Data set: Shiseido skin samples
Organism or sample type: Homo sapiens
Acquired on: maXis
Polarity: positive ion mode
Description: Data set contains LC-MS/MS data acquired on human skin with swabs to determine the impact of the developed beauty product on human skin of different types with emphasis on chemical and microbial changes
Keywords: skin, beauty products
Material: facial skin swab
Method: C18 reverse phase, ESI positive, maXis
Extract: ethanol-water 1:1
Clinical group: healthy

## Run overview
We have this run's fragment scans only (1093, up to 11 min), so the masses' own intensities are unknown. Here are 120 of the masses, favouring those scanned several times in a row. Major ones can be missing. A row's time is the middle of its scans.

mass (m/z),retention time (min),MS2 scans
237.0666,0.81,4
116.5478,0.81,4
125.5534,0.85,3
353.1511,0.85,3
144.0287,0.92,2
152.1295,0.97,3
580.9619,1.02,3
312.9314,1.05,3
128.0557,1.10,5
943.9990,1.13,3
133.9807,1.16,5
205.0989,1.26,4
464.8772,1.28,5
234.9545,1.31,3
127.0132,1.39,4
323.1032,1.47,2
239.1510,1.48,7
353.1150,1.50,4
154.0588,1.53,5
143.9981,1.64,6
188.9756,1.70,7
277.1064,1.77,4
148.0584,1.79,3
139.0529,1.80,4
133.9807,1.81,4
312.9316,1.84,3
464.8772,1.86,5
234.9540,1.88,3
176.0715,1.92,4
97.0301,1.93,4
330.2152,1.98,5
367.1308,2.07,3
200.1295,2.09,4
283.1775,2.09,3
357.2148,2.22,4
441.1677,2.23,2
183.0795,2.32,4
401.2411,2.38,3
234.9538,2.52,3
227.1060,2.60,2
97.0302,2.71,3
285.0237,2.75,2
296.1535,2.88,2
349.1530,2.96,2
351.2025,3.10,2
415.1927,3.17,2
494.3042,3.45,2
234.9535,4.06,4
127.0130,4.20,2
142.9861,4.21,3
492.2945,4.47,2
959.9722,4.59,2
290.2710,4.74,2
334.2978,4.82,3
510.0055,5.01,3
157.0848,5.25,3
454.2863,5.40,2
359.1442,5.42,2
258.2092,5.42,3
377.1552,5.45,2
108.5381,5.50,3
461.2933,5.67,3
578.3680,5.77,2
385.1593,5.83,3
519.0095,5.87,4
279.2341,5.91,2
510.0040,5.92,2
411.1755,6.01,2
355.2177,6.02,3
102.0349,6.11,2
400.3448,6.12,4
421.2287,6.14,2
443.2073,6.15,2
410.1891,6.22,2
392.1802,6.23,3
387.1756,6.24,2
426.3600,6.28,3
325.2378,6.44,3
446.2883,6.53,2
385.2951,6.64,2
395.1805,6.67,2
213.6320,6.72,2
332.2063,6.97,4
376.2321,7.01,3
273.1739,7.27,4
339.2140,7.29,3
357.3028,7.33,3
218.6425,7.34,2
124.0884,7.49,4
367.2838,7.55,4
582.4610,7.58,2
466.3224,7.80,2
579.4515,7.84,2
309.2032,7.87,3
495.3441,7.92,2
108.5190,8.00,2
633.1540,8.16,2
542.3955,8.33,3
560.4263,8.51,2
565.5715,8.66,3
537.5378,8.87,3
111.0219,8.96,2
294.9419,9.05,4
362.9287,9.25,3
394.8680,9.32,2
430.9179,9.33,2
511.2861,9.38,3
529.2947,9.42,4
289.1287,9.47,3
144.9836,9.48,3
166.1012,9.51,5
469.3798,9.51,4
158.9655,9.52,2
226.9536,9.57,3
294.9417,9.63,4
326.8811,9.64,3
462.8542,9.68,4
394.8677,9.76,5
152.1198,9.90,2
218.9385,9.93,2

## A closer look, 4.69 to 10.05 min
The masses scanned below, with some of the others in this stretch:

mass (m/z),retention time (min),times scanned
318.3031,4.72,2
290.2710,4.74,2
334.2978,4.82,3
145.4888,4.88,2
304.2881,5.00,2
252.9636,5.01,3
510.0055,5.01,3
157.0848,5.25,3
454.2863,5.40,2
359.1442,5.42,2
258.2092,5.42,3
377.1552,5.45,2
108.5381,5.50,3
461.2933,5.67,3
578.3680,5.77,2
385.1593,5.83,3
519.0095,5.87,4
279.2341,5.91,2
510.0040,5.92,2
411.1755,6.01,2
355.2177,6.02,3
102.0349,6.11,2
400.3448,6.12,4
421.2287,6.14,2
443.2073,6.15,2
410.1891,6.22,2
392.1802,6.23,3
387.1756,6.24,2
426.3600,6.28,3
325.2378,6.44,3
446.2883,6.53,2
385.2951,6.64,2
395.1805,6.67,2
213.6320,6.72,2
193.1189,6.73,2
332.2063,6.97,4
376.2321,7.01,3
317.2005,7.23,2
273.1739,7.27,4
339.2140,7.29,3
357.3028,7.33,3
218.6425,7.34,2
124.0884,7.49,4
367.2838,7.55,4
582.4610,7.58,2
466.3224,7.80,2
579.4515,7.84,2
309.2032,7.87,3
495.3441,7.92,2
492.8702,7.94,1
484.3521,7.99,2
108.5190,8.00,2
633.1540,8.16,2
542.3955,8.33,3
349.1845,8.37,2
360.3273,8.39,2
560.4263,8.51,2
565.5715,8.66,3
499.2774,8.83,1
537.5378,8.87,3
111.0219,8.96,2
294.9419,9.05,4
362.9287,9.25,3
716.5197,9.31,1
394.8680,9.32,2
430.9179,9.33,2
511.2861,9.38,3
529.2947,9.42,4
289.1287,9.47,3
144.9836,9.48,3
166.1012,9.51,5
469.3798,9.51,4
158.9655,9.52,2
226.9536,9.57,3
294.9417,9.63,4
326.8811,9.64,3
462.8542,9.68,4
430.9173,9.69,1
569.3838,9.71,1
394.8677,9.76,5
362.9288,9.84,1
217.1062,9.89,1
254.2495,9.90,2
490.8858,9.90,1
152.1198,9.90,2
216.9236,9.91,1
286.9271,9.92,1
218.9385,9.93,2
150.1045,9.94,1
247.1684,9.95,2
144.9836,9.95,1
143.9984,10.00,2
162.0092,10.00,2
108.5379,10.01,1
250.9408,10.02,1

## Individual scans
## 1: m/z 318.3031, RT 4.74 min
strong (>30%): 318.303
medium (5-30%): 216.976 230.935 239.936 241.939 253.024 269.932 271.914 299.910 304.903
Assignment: Tentative composition C18H40NO3+. This scan alone may not settle the call. Much of the strong signal is not assigned to this ion.

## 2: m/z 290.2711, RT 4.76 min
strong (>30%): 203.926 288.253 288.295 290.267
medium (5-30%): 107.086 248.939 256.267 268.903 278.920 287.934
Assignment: Tentative composition C16H36NO3+. This scan alone may not settle the call. Much of the strong signal is not assigned to this ion.

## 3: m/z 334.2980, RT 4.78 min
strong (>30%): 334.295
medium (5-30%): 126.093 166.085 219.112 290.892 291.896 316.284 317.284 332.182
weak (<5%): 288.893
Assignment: Tentative composition C18H40NO4+. This scan alone may not settle the call.

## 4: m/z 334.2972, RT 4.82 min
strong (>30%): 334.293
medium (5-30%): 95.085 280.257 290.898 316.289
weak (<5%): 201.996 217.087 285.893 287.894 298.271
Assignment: Tentative composition C18H40NO4+. This scan alone may not settle the call.

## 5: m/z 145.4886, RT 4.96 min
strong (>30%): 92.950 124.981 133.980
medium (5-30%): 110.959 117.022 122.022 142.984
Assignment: Likely inorganic or metal-containing ion. This scan alone may not settle the call. Confidence 0.76.

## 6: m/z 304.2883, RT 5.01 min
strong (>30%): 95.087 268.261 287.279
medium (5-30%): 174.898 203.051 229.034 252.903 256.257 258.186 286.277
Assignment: Tentative composition C17H38NO3+. This scan alone may not settle the call. Confidence 0.79.
Peak assignments:
  m/z 286.277 C17H36NO2+ (H2O lost)
  m/z 268.261 C17H34NO+ (2 H2O lost)
  m/z 95.087 C7H11+

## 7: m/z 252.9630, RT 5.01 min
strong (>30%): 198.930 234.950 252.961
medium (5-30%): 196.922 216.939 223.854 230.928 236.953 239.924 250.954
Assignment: Likely inorganic or metal-containing ion. This scan alone may not settle the call. Confidence 0.78.

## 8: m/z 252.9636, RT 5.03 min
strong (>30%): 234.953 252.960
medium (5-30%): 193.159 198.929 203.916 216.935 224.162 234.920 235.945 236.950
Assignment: Likely inorganic or metal-containing ion. This scan alone may not settle the call. Confidence 0.76.

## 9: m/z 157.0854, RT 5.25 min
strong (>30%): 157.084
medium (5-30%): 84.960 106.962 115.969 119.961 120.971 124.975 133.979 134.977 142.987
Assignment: Likely inorganic or metal-containing ion. This scan alone may not settle the call. Confidence 0.75.

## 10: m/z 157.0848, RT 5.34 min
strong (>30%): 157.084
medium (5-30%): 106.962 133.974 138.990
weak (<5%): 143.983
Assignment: Likely inorganic or metal-containing ion. This scan alone may not settle the call. Confidence 0.75.

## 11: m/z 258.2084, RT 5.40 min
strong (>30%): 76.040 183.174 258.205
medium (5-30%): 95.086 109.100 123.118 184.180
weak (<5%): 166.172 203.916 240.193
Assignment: Likely N-Lauroylglycine, CCCCCCCCCCCC(=O)NCC(=O)O or a close isomer (C14H27NO3, [M+H]+). Confidence 0.89. Class: Carboxylic acids and derivatives.
Peak assignments:
  m/z 258.205 precursor
  m/z 240.193 C14H26NO2+ (H2O lost)
  m/z 183.174 C12H23O+ (C2H5NO2 lost)
  m/z 123.118 C9H15+ (C5H13NO3 lost)
  m/z 109.100 C8H13+ (C6H15NO3 lost)
  m/z 95.086 C7H11+ (C7H17NO3 lost)
  m/z 76.040 C2H6NO2+ (C12H22O lost)

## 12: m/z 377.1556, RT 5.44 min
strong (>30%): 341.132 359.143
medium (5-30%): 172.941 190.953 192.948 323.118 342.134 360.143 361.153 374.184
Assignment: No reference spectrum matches. Formula: undetermined. Precursor loses H2O to 359.143, 2 H2O to 341.132.

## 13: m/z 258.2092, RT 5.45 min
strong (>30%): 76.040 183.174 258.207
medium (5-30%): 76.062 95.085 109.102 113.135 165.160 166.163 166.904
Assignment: Likely N-Lauroylglycine, CCCCCCCCCCCC(=O)NCC(=O)O or a close isomer (C14H27NO3, [M+H]+). Confidence 0.86. Class: Carboxylic acids and derivatives.
Peak assignments:
  m/z 258.207 precursor
  m/z 183.174 C12H23O+ (C2H5NO2 lost)
  m/z 109.102 C8H13+ (C6H15NO3 lost)
  m/z 95.085 C7H11+ (C7H17NO3 lost)
  m/z 76.040 C2H6NO2+ (C12H22O lost)

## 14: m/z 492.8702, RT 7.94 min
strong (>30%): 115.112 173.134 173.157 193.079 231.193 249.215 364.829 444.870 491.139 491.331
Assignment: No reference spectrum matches. Formula: undetermined. Precursor loses CH4S to 444.870.

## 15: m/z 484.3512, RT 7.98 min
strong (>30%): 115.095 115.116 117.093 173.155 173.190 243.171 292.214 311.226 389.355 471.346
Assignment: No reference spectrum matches. Formula: undetermined. Small ions: 173.190 C11H25O+, 117.093 C6H13O2+.

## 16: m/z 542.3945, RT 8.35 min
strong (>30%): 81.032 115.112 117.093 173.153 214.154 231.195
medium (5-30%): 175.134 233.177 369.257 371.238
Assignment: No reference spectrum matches. Ranked ion formulas (unconfirmed): C32H52N3O4+ 0.09.

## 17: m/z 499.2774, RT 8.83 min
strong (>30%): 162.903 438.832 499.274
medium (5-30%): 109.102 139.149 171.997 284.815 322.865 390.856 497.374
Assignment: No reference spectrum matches. Formula: undetermined. Small ions: 139.149 C10H19+, 109.102 C8H13+.

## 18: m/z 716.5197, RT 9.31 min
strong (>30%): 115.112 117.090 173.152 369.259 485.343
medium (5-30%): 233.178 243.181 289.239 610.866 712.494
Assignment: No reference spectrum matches. Ranked ion formulas (unconfirmed): C39H75NO8P+ 0.15.

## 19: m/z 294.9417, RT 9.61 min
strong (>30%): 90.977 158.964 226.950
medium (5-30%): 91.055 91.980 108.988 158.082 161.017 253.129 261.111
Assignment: Likely salt cluster ion. Confidence 0.97.

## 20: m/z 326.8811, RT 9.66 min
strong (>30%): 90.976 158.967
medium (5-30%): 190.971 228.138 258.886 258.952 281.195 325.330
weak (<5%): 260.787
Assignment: Likely inorganic or metal-containing ion. This scan alone may not settle the call. Confidence 0.72.

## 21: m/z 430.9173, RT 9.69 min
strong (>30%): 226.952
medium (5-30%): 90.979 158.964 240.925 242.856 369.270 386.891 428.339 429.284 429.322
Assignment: Likely salt cluster ion. Confidence 0.80.

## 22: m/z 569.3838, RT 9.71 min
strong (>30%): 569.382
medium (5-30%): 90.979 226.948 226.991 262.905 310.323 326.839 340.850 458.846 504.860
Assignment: Tentative composition C33H54NaO6+. This ion alone may not settle the call. Much of the strong signal is not assigned to this ion.

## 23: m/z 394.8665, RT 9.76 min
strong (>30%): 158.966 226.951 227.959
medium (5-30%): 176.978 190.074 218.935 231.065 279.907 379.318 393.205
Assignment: Likely salt cluster ion: C3H7O8Cl2Na5K+. This scan alone may not settle the call. Confidence 0.94.

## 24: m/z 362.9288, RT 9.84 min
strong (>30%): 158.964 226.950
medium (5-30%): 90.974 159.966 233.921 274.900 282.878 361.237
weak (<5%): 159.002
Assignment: Likely salt cluster ion. Confidence 0.80.

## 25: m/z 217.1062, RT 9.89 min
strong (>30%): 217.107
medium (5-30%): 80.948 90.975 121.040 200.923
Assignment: Likely inorganic or metal-containing ion. This scan alone may not settle the call. Confidence 0.77.

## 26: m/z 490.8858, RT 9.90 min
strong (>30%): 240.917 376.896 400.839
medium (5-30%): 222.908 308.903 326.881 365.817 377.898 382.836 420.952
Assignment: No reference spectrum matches. Formula: undetermined.

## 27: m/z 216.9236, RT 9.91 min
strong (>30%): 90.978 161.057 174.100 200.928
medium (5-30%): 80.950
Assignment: Likely salt cluster ion: C2H2O4ClNa4+. This scan alone may not settle the call. Confidence 0.95.

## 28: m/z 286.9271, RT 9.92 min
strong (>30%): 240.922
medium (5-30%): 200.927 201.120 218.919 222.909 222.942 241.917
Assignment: Likely inorganic or metal-containing ion. This scan alone may not settle the call. Confidence 0.51.

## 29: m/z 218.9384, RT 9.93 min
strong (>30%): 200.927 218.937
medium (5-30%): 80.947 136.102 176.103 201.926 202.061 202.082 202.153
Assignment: Likely inorganic or metal-containing ion. This scan alone may not settle the call. Confidence 0.75.

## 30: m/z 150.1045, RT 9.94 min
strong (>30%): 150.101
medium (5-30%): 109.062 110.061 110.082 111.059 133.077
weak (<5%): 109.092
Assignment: Tentative composition C8H12N3+. This scan alone may not settle the call.

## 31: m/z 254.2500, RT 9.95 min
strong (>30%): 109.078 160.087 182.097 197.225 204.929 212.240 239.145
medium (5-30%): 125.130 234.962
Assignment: Tentative composition C16H32NO+. This scan alone may not settle the call.

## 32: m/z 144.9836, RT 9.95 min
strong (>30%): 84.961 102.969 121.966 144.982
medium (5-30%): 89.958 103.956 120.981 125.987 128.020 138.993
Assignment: Likely inorganic or metal-containing ion. Confidence 0.80.

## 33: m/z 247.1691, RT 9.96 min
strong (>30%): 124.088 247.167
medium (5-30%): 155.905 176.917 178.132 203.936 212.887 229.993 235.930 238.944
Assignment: Tentative composition C16H23O2+. This scan alone may not settle the call.

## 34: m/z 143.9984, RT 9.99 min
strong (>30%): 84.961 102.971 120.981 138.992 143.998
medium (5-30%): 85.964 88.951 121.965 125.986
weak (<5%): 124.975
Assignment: Likely inorganic or metal-containing ion. This scan alone may not settle the call. Confidence 0.78.

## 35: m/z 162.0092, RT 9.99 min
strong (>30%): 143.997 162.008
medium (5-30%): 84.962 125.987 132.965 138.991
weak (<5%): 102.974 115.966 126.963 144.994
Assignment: Likely inorganic or metal-containing ion. Confidence 0.80.

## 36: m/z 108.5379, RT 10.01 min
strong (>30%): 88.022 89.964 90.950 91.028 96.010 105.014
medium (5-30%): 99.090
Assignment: Likely inorganic or metal-containing ion. This scan alone may not settle the call. Confidence 0.72.

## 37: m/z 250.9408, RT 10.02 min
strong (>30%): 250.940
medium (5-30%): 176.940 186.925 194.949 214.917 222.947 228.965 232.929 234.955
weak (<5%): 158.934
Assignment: Likely inorganic or metal-containing ion. Confidence 0.80.

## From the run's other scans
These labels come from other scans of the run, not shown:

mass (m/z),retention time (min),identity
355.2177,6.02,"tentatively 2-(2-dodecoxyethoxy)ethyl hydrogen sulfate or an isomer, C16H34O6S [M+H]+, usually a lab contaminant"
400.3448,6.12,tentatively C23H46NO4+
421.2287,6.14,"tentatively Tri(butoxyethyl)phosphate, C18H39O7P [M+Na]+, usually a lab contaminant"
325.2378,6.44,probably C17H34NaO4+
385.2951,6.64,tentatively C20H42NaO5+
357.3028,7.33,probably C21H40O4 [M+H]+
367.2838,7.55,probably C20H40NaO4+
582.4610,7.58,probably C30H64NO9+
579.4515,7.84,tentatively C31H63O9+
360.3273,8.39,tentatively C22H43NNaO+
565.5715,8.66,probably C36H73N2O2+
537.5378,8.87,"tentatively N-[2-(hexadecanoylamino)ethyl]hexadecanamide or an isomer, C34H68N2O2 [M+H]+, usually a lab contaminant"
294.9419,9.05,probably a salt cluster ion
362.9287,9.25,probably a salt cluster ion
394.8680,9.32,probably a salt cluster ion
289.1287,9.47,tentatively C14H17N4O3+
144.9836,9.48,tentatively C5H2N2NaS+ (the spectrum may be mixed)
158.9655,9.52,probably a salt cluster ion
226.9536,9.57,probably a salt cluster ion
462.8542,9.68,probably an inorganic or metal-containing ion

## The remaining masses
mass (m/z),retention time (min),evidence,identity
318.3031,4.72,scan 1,tentatively C18H40NO3+ (the spectrum may be mixed)
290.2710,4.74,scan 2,tentatively C16H36NO3+ (the spectrum may be mixed)
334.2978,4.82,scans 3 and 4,tentatively C18H40NO4+
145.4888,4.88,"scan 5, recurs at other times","probably an inorganic or metal-containing ion (perhaps background, or a peak's tail)"
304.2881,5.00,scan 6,tentatively C17H38NO3+
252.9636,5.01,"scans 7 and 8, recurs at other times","probably an inorganic or metal-containing ion (perhaps background, or a peak's tail)"
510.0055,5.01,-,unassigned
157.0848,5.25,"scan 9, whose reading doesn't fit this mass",unassigned
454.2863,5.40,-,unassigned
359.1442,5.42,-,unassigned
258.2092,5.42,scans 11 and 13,"likely N-Lauroylglycine or an isomer, C14H27NO3 [M+H]+"
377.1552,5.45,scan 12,unassigned
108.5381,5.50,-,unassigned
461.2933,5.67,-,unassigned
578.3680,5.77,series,"probably a PEG-type polymer or detergent, in a series with steps of C2H4O"
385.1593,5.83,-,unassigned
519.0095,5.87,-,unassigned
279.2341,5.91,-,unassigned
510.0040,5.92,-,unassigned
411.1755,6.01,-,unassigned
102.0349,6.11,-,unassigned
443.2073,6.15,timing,"probably [M+2Na-H]+ of the molecule that gives 421.2287 (tentatively Tri(butoxyethyl)phosphate), usually a lab contaminant"
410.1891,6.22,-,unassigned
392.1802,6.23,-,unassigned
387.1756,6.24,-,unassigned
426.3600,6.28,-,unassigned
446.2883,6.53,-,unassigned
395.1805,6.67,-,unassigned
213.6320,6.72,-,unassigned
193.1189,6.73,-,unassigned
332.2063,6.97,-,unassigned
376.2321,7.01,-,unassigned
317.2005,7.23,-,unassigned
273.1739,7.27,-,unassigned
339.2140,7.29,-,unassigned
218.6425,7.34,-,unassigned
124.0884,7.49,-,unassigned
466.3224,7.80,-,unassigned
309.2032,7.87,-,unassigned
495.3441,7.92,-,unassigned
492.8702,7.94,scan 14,unassigned
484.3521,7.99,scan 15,unassigned
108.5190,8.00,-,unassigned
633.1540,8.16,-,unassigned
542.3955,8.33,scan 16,unassigned
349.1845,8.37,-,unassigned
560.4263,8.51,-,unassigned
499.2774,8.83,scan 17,unassigned
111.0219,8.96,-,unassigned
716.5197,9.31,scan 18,unassigned
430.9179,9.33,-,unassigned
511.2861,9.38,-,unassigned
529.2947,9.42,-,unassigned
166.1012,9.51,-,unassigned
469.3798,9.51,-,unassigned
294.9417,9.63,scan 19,probably a salt cluster ion
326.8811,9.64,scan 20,probably an inorganic or metal-containing ion
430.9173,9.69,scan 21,probably a salt cluster ion
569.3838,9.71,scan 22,tentatively C33H54NaO6+ (the spectrum may be mixed)
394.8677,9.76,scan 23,probably a salt cluster ion
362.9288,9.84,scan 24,probably a salt cluster ion
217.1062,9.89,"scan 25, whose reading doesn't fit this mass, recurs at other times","unassigned (perhaps background, or a peak's tail)"
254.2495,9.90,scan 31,tentatively C16H32NO+
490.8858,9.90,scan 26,unassigned
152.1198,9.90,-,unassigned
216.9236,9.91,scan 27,probably a salt cluster ion
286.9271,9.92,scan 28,probably an inorganic or metal-containing ion
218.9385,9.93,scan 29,probably an inorganic or metal-containing ion
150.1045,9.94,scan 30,tentatively C8H12N3+
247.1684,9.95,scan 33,tentatively C16H23O2+
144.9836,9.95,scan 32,probably an inorganic or metal-containing ion
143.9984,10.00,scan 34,probably an inorganic or metal-containing ion
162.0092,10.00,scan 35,probably an inorganic or metal-containing ion
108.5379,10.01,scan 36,probably an inorganic or metal-containing ion
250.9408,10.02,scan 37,probably an inorganic or metal-containing ion

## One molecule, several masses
- At 6.14 min, 2 masses probably come from one molecule, tentatively Tri(butoxyethyl)phosphate (C18H39O7P), usually a lab contaminant: 421.2287 [M+Na]+ and 443.2073 [M+2Na-H]+.